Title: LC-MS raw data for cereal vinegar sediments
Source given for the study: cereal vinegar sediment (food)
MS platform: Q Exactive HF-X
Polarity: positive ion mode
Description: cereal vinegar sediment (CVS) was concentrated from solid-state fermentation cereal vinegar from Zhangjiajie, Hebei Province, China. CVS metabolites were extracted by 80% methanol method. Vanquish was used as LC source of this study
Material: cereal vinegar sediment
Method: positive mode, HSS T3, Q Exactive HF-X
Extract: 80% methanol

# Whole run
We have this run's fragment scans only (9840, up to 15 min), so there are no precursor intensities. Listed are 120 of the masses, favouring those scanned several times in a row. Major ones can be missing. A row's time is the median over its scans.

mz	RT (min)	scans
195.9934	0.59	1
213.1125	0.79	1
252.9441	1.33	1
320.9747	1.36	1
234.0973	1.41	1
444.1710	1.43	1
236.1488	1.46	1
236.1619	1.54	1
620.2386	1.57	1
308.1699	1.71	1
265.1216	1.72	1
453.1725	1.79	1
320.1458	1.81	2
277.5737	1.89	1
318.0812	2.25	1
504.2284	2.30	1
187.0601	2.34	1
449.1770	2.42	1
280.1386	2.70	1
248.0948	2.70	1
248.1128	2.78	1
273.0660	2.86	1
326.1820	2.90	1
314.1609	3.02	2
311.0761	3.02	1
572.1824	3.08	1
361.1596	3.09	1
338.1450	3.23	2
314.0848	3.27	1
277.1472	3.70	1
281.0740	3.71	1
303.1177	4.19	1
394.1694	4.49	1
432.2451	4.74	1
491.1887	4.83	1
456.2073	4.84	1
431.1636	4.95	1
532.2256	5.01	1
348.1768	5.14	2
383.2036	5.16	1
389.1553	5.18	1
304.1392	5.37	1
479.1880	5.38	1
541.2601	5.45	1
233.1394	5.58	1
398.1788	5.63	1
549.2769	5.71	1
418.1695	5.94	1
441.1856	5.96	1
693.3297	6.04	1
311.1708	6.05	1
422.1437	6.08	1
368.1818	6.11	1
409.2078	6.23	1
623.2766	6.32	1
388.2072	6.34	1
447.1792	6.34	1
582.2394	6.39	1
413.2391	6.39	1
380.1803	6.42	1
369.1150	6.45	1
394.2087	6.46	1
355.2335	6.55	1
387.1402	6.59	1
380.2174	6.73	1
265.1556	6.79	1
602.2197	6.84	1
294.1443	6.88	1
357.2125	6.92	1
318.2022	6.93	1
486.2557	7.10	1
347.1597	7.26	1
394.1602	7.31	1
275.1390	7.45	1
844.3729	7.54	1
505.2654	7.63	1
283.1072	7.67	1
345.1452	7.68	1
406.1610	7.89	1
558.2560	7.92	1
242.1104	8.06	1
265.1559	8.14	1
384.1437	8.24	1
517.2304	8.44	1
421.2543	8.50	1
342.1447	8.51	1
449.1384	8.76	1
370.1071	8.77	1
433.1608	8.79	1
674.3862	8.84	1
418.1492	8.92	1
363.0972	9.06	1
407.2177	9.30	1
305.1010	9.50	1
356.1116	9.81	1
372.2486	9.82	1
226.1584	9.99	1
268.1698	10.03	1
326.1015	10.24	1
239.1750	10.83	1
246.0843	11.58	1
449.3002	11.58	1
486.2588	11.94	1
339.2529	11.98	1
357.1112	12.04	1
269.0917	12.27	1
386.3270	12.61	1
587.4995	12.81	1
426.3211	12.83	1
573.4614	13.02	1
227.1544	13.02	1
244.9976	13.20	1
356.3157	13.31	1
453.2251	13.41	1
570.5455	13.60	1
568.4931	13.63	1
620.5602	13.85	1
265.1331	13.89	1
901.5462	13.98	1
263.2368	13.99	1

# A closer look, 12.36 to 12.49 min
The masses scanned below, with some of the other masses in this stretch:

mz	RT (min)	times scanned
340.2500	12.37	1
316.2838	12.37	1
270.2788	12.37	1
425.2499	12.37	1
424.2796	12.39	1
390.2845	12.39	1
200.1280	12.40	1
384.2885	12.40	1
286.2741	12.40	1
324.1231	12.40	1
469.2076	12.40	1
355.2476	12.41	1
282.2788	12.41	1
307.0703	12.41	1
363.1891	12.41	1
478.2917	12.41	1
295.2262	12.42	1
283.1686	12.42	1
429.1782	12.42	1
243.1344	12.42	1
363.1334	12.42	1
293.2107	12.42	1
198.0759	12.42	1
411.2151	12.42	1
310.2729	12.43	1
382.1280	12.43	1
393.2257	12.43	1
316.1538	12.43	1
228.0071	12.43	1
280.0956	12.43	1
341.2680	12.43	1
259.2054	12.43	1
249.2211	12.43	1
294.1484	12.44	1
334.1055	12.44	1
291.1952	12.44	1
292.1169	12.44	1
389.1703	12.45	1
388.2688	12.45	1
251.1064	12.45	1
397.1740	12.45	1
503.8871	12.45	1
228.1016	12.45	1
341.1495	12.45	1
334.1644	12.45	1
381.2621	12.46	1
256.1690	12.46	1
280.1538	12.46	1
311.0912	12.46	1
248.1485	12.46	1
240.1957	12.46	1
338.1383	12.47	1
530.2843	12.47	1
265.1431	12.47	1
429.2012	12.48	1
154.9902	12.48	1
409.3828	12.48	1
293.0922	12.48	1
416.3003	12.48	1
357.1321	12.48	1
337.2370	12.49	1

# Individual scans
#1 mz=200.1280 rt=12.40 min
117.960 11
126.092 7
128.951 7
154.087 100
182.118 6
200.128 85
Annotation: Likely formula C10H17NO3 ([M+H]+, ion C10H18NO3+).
Assigned peaks:
126.092: C7H12NO+ (loss of C3H6O2)
154.087: C8H12NO2+ (loss of C2H6O)
182.118: C10H16NO2+ (loss of H2O)
200.128: C10H18NO3+ precursor

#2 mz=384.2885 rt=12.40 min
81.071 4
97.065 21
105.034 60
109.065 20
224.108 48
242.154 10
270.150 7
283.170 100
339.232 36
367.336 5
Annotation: Candidate ion formulas, none certain: C25H38NO2+, score 0.12. Neutral losses: C2H7N to 339.232. By mass alone: 109.065 C7H9O+, 97.065 C6H9O+.

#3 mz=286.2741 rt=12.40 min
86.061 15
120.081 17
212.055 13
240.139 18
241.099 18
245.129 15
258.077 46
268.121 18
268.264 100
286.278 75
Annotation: Neutral losses: H2O to 268.264. By mass alone: 86.061 C4H8NO+.

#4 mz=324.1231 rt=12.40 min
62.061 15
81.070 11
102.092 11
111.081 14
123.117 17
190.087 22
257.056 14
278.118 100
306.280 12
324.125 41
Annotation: Composition C19H18NO4+; not identified further.
Assigned peaks:
62.061: C2H8NO+
81.070: C6H9+
111.081: C7H11O+
190.087: C11H12NO2+
278.118: C18H16NO2+ (loss of CH2O2)
324.125: C19H18NO4+ precursor

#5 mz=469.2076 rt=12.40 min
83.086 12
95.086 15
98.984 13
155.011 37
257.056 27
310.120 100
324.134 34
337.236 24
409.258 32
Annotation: [M+H]+ of C24H28N4O6; best candidate, uncertain: lamifiban, N=C(N)c1ccc(C(=O)NC(Cc2ccc(O)cc2)C(=O)N2CCC(OCC(=O)O)CC2)cc1.

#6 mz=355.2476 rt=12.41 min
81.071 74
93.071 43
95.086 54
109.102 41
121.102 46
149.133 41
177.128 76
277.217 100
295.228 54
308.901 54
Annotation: Likely formula C20H34O5 ([M+H]+, ion C20H35O5+).
Assigned peaks:
81.071: C6H9+
93.071: C7H9+
95.086: C7H11+
109.102: C8H13+
121.102: C9H13+
149.133: C11H17+
177.128: C12H17O+
277.217: C18H29O2+ (loss of C2H6O3)
295.228: C18H31O3+ (loss of C2H4O2)

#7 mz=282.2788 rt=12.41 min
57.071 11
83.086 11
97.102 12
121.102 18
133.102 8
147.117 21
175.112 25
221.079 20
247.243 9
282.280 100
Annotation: Composition C18H36NO+; not identified further. Likely class: Fatty Acyls.
Assigned peaks:
57.071: C4H9+
83.086: C6H11+
97.102: C7H13+
121.102: C9H13+
133.102: C10H13+
147.117: C11H15+
247.243: C18H31+ (loss of H2O + NH3)
282.280: C18H36NO+ precursor

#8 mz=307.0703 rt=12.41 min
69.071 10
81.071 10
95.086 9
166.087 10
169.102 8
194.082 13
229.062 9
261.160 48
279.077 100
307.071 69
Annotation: Neutral losses: CO to 279.077. By mass alone: 95.086 C7H11+, 81.071 C6H9+, 69.071 C5H9+.

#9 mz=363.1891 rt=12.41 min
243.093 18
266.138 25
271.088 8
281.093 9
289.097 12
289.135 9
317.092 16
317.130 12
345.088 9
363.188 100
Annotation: Not annotated.

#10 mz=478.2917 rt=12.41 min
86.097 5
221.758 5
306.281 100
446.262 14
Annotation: Ion formula probably C23H45NO7P+.
Structure candidates for C23H44NO7P [M+H]+, most likely first:
GP-NAE 18:2, CCCCCC=CCC=CCCCCCCCC(=O)NCCOP(=O)(O)OCC(O)CO, p=0.43
something else, p=0.57
Assigned peaks:
86.097: C5H12N+
306.281: C20H36NO+

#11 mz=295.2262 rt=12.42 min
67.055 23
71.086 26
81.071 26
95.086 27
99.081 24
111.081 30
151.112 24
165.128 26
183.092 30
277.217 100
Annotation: Neutral losses: H2O to 277.217. By mass alone: 165.128 C11H17O+, 151.112 C10H15O+, 111.081 C7H11O+, 99.081 C6H11O+, 95.086 C7H11+, 81.071 C6H9+, 71.086 C5H11+.

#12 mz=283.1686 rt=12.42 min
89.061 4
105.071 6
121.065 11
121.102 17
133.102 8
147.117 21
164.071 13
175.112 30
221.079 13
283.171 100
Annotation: Composition C19H23O2+; not identified further. This scan alone may not settle the call.
Assigned peaks:
105.071: C8H9+
121.065: C8H9O+
121.102: C9H13+
133.102: C10H13+
147.117: C11H15+
175.112: C12H15O+
283.171: C19H23O2+ precursor

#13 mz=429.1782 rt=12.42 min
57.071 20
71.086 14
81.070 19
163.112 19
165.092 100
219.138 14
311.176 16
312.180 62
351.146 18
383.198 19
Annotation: By mass alone: 81.070 C6H9+, 71.086 C5H11+, 57.071 C4H9+.

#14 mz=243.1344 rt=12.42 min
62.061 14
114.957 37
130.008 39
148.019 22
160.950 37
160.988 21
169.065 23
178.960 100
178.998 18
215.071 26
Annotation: Not annotated.

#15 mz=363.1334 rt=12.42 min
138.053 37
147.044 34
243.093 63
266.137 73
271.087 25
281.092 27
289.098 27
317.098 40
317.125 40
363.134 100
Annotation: Not annotated.

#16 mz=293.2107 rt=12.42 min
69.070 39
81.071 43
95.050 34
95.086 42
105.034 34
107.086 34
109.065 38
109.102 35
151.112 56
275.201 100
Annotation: Neutral losses: H2O to 275.201. By mass alone: 151.112 C10H15O+, 109.102 C8H13+, 109.065 C7H9O+, 107.086 C8H11+, 95.086 C7H11+, 95.050 C6H7O+, 81.071 C6H9+, 69.070 C5H9+.

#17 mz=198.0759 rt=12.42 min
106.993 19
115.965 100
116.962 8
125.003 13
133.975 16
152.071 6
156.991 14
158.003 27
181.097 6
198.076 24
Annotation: Ion formula probably C9H12NO4+. Much of the strong signal is not assigned to this ion.

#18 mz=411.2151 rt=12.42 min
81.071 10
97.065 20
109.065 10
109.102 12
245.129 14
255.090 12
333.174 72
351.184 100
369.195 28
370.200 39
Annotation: By mass alone: 109.102 C8H13+, 109.065 C7H9O+, 97.065 C6H9O+, 81.071 C6H9+.

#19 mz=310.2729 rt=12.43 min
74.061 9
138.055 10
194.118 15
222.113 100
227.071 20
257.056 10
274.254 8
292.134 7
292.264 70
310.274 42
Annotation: Neutral losses: H2O to 292.264. By mass alone: 74.061 C3H8NO+.

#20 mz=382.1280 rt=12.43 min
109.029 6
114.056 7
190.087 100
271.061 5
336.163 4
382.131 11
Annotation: Ion formula probably C21H20NO6+. This scan alone may not settle the call.
Assigned peaks:
109.029: C6H5O2+
114.056: C5H8NO2+
190.087: C11H12NO2+
271.061: C15H11O5+
382.131: C21H20NO6+ precursor

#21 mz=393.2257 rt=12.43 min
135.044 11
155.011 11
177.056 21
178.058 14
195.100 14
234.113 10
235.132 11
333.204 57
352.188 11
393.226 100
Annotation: Unassigned.

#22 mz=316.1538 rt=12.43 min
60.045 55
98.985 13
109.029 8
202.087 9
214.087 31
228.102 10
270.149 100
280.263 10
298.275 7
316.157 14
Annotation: Composition C18H22NO4+; not identified further.
Assigned peaks:
60.045: C2H6NO+
109.029: C6H5O2+
202.087: C12H12NO2+
214.087: C13H12NO2+
270.149: C17H20NO2+ (loss of CH2O2)
316.157: C18H22NO4+ precursor

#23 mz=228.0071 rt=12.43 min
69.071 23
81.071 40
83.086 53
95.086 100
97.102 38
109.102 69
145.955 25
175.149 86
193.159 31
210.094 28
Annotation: Unassigned.

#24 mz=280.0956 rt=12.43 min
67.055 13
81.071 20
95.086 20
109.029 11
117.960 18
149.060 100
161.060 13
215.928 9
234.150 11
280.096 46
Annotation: By mass alone: 109.029 C6H5O2+, 95.086 C7H11+, 81.071 C6H9+, 67.055 C5H7+.

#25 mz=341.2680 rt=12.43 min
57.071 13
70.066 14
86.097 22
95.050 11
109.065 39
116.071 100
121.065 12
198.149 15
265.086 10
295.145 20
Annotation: By mass alone: 121.065 C8H9O+, 116.071 C5H10NO2+, 109.065 C7H9O+, 95.050 C6H7O+, 86.097 C5H12N+, 70.066 C4H8N+. Possible markers: 86.097 (leucine or isoleucine immonium).

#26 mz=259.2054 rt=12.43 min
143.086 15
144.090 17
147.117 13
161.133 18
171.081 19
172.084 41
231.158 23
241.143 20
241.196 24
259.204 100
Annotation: Composition C18H27O+; not identified further.
Assigned peaks:
143.086: C11H11+
147.117: C11H15+
161.133: C12H17+ (loss of C6H10O)
241.196: C18H25+ (loss of H2O)

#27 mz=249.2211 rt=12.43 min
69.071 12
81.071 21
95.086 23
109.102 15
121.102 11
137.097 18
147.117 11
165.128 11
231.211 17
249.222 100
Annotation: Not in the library, but it fragments like b-Caryophyllene oxide (C=C1CCC2OC2(C)CCC2C1CC2(C)C) offset by +28.0313 = +C2H4. That gives C17H28O ([M+H]+). The formula is firmer than the structure.
Assigned peaks:
69.071: C5H9+
81.071: C6H9+
95.086: C7H11+
109.102: C8H13+
121.102: C9H13+
137.097: C9H13O+
147.117: C11H15+
165.128: C11H17O+ (loss of C6H12)
231.211: C17H27+ (loss of H2O)
249.222: C17H29O+ precursor

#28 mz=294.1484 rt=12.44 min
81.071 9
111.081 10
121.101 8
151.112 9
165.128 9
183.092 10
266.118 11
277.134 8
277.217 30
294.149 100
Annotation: Neutral losses: C2H4 to 266.118. By mass alone: 165.128 C11H17O+, 151.112 C10H15O+, 121.101 C9H13+, 111.081 C7H11O+, 81.071 C6H9+.

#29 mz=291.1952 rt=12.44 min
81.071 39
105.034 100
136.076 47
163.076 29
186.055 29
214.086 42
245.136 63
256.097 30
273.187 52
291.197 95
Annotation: Composition C18H27O3+; not identified further.
Assigned peaks:
81.071: C6H9+
105.034: C7H5O+
163.076: C10H11O2+
273.187: C18H25O2+ (loss of H2O)
291.197: C18H27O3+ precursor

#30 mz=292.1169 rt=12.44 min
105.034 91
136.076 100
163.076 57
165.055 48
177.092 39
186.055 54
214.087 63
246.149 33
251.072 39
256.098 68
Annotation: Ion formula probably C15H18NO5+. This ion alone may not settle the call.
Assigned peaks:
105.034: C7H5O+
136.076: C8H10NO+
163.076: C10H11O2+
165.055: C9H9O3+
177.092: C11H13O2+
186.055: C11H8NO2+
214.087: C13H12NO2+ (loss of C2H6O3)
256.098: C15H14NO3+ (loss of 2 H2O)

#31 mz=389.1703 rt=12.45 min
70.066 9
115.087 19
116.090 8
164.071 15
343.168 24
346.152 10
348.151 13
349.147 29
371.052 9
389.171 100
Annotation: Neutral losses: CH2O2 to 343.168. By mass alone: 115.087 C5H11N2O+, 70.066 C4H8N+. Possible markers: 70.066 (proline immonium).

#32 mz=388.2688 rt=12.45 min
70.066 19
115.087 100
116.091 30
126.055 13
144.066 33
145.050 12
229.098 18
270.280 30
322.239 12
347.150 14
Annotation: By mass alone: 144.066 C6H10NO3+, 126.055 C6H8NO2+, 115.087 C5H11N2O+, 70.066 C4H8N+. Possible markers: 70.066 (proline immonium).

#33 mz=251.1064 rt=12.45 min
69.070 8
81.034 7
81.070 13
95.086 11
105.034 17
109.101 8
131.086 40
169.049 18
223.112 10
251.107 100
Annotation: Ion formula probably C17H15O2+.
Assigned peaks:
69.070: C5H9+
81.034: C5H5O+
81.070: C6H9+
105.034: C7H5O+
131.086: C10H11+
223.112: C16H15O+ (loss of CO)
251.107: C17H15O2+ precursor

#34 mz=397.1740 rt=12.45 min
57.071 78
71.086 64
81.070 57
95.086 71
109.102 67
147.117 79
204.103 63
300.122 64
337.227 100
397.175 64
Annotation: By mass alone: 147.117 C11H15+, 109.102 C8H13+, 95.086 C7H11+, 81.070 C6H9+, 71.086 C5H11+, 57.071 C4H9+.

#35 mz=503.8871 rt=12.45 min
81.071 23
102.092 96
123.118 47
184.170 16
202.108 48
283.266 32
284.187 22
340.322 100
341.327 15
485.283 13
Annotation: By mass alone: 123.118 C9H15+, 102.092 C5H12NO+, 81.071 C6H9+.

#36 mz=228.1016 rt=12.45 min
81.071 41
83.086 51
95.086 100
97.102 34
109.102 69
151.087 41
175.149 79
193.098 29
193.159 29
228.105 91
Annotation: By mass alone: 151.087 C8H11N2O+, 109.102 C8H13+, 97.102 C7H13+, 95.086 C7H11+, 83.086 C6H11+, 81.071 C6H9+.

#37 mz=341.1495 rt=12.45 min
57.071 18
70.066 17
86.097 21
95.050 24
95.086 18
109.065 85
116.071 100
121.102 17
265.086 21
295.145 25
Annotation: Ion formula probably C19H21N2O4+. This ion alone may not settle the call.
Assigned peaks:
57.071: C4H9+
70.066: C4H8N+
86.097: C5H12N+
95.050: C6H7O+
95.086: C7H11+
109.065: C7H9O+
116.071: C5H10NO2+
121.102: C9H13+
265.086: C17H13O3+ (loss of C2H8N2O)
295.145: C18H19N2O2+ (loss of CH2O2)

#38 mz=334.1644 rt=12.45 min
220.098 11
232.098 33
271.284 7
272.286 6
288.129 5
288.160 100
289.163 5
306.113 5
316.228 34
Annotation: Likely formula C18H23NO5 ([M+H]+, ion C18H24NO5+). Likely class: Carboxylic acids and derivatives.
Assigned peaks:
220.098: C12H14NO3+
232.098: C13H14NO3+
288.160: C17H22NO3+ (loss of CH2O2)

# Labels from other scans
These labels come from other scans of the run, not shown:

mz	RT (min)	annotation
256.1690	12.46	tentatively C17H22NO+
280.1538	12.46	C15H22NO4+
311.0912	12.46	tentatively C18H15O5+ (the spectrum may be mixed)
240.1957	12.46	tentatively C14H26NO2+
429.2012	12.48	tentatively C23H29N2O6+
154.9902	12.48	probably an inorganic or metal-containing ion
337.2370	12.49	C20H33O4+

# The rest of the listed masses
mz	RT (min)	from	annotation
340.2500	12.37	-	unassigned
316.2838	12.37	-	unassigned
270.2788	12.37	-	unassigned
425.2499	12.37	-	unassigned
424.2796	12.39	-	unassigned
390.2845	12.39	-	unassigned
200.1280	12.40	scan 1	probably C10H17NO3 [M+H]+
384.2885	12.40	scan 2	unassigned
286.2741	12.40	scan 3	unassigned
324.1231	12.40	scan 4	C19H18NO4+
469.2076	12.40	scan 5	tentatively lamifiban, C24H28N4O6 [M+H]+
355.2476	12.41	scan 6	probably C20H34O5 [M+H]+
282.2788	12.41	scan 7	C18H36NO+
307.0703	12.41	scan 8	unassigned
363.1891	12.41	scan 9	unassigned
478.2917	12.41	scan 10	tentatively C23H45NO7P+
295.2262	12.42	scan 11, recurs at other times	unassigned (perhaps background, or a peak's tail)
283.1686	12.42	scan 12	probably C19H23O2+
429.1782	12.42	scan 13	unassigned
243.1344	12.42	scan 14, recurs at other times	unassigned (perhaps background, or a peak's tail)
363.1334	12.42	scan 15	unassigned
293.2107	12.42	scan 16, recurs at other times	unassigned (perhaps background, or a peak's tail)
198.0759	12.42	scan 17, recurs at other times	tentatively C9H12NO4+ (the spectrum may be mixed) (perhaps background, or a peak's tail)
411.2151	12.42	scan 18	unassigned
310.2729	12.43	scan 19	unassigned
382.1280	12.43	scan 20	tentatively C21H20NO6+
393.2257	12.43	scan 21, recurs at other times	unassigned (perhaps background, or a peak's tail)
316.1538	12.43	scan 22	C18H22NO4+
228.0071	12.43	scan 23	unassigned
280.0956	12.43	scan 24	unassigned
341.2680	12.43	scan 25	unassigned
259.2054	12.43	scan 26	C18H27O+
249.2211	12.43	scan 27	probably C17H28O [M+H]+
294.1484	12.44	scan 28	unassigned
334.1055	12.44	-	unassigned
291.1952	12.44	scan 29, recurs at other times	C18H27O3+ (perhaps background, or a peak's tail)
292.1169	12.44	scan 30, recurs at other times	tentatively C15H18NO5+ (perhaps background, or a peak's tail)
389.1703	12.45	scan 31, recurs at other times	unassigned (perhaps background, or a peak's tail)
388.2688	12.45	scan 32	unassigned
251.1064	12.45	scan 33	tentatively C17H15O2+
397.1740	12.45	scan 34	unassigned
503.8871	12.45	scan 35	unassigned
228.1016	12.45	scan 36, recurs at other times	unassigned (perhaps background, or a peak's tail)
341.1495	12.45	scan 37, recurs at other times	tentatively C19H21N2O4+ (perhaps background, or a peak's tail)
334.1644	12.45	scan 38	probably C18H23NO5 [M+H]+
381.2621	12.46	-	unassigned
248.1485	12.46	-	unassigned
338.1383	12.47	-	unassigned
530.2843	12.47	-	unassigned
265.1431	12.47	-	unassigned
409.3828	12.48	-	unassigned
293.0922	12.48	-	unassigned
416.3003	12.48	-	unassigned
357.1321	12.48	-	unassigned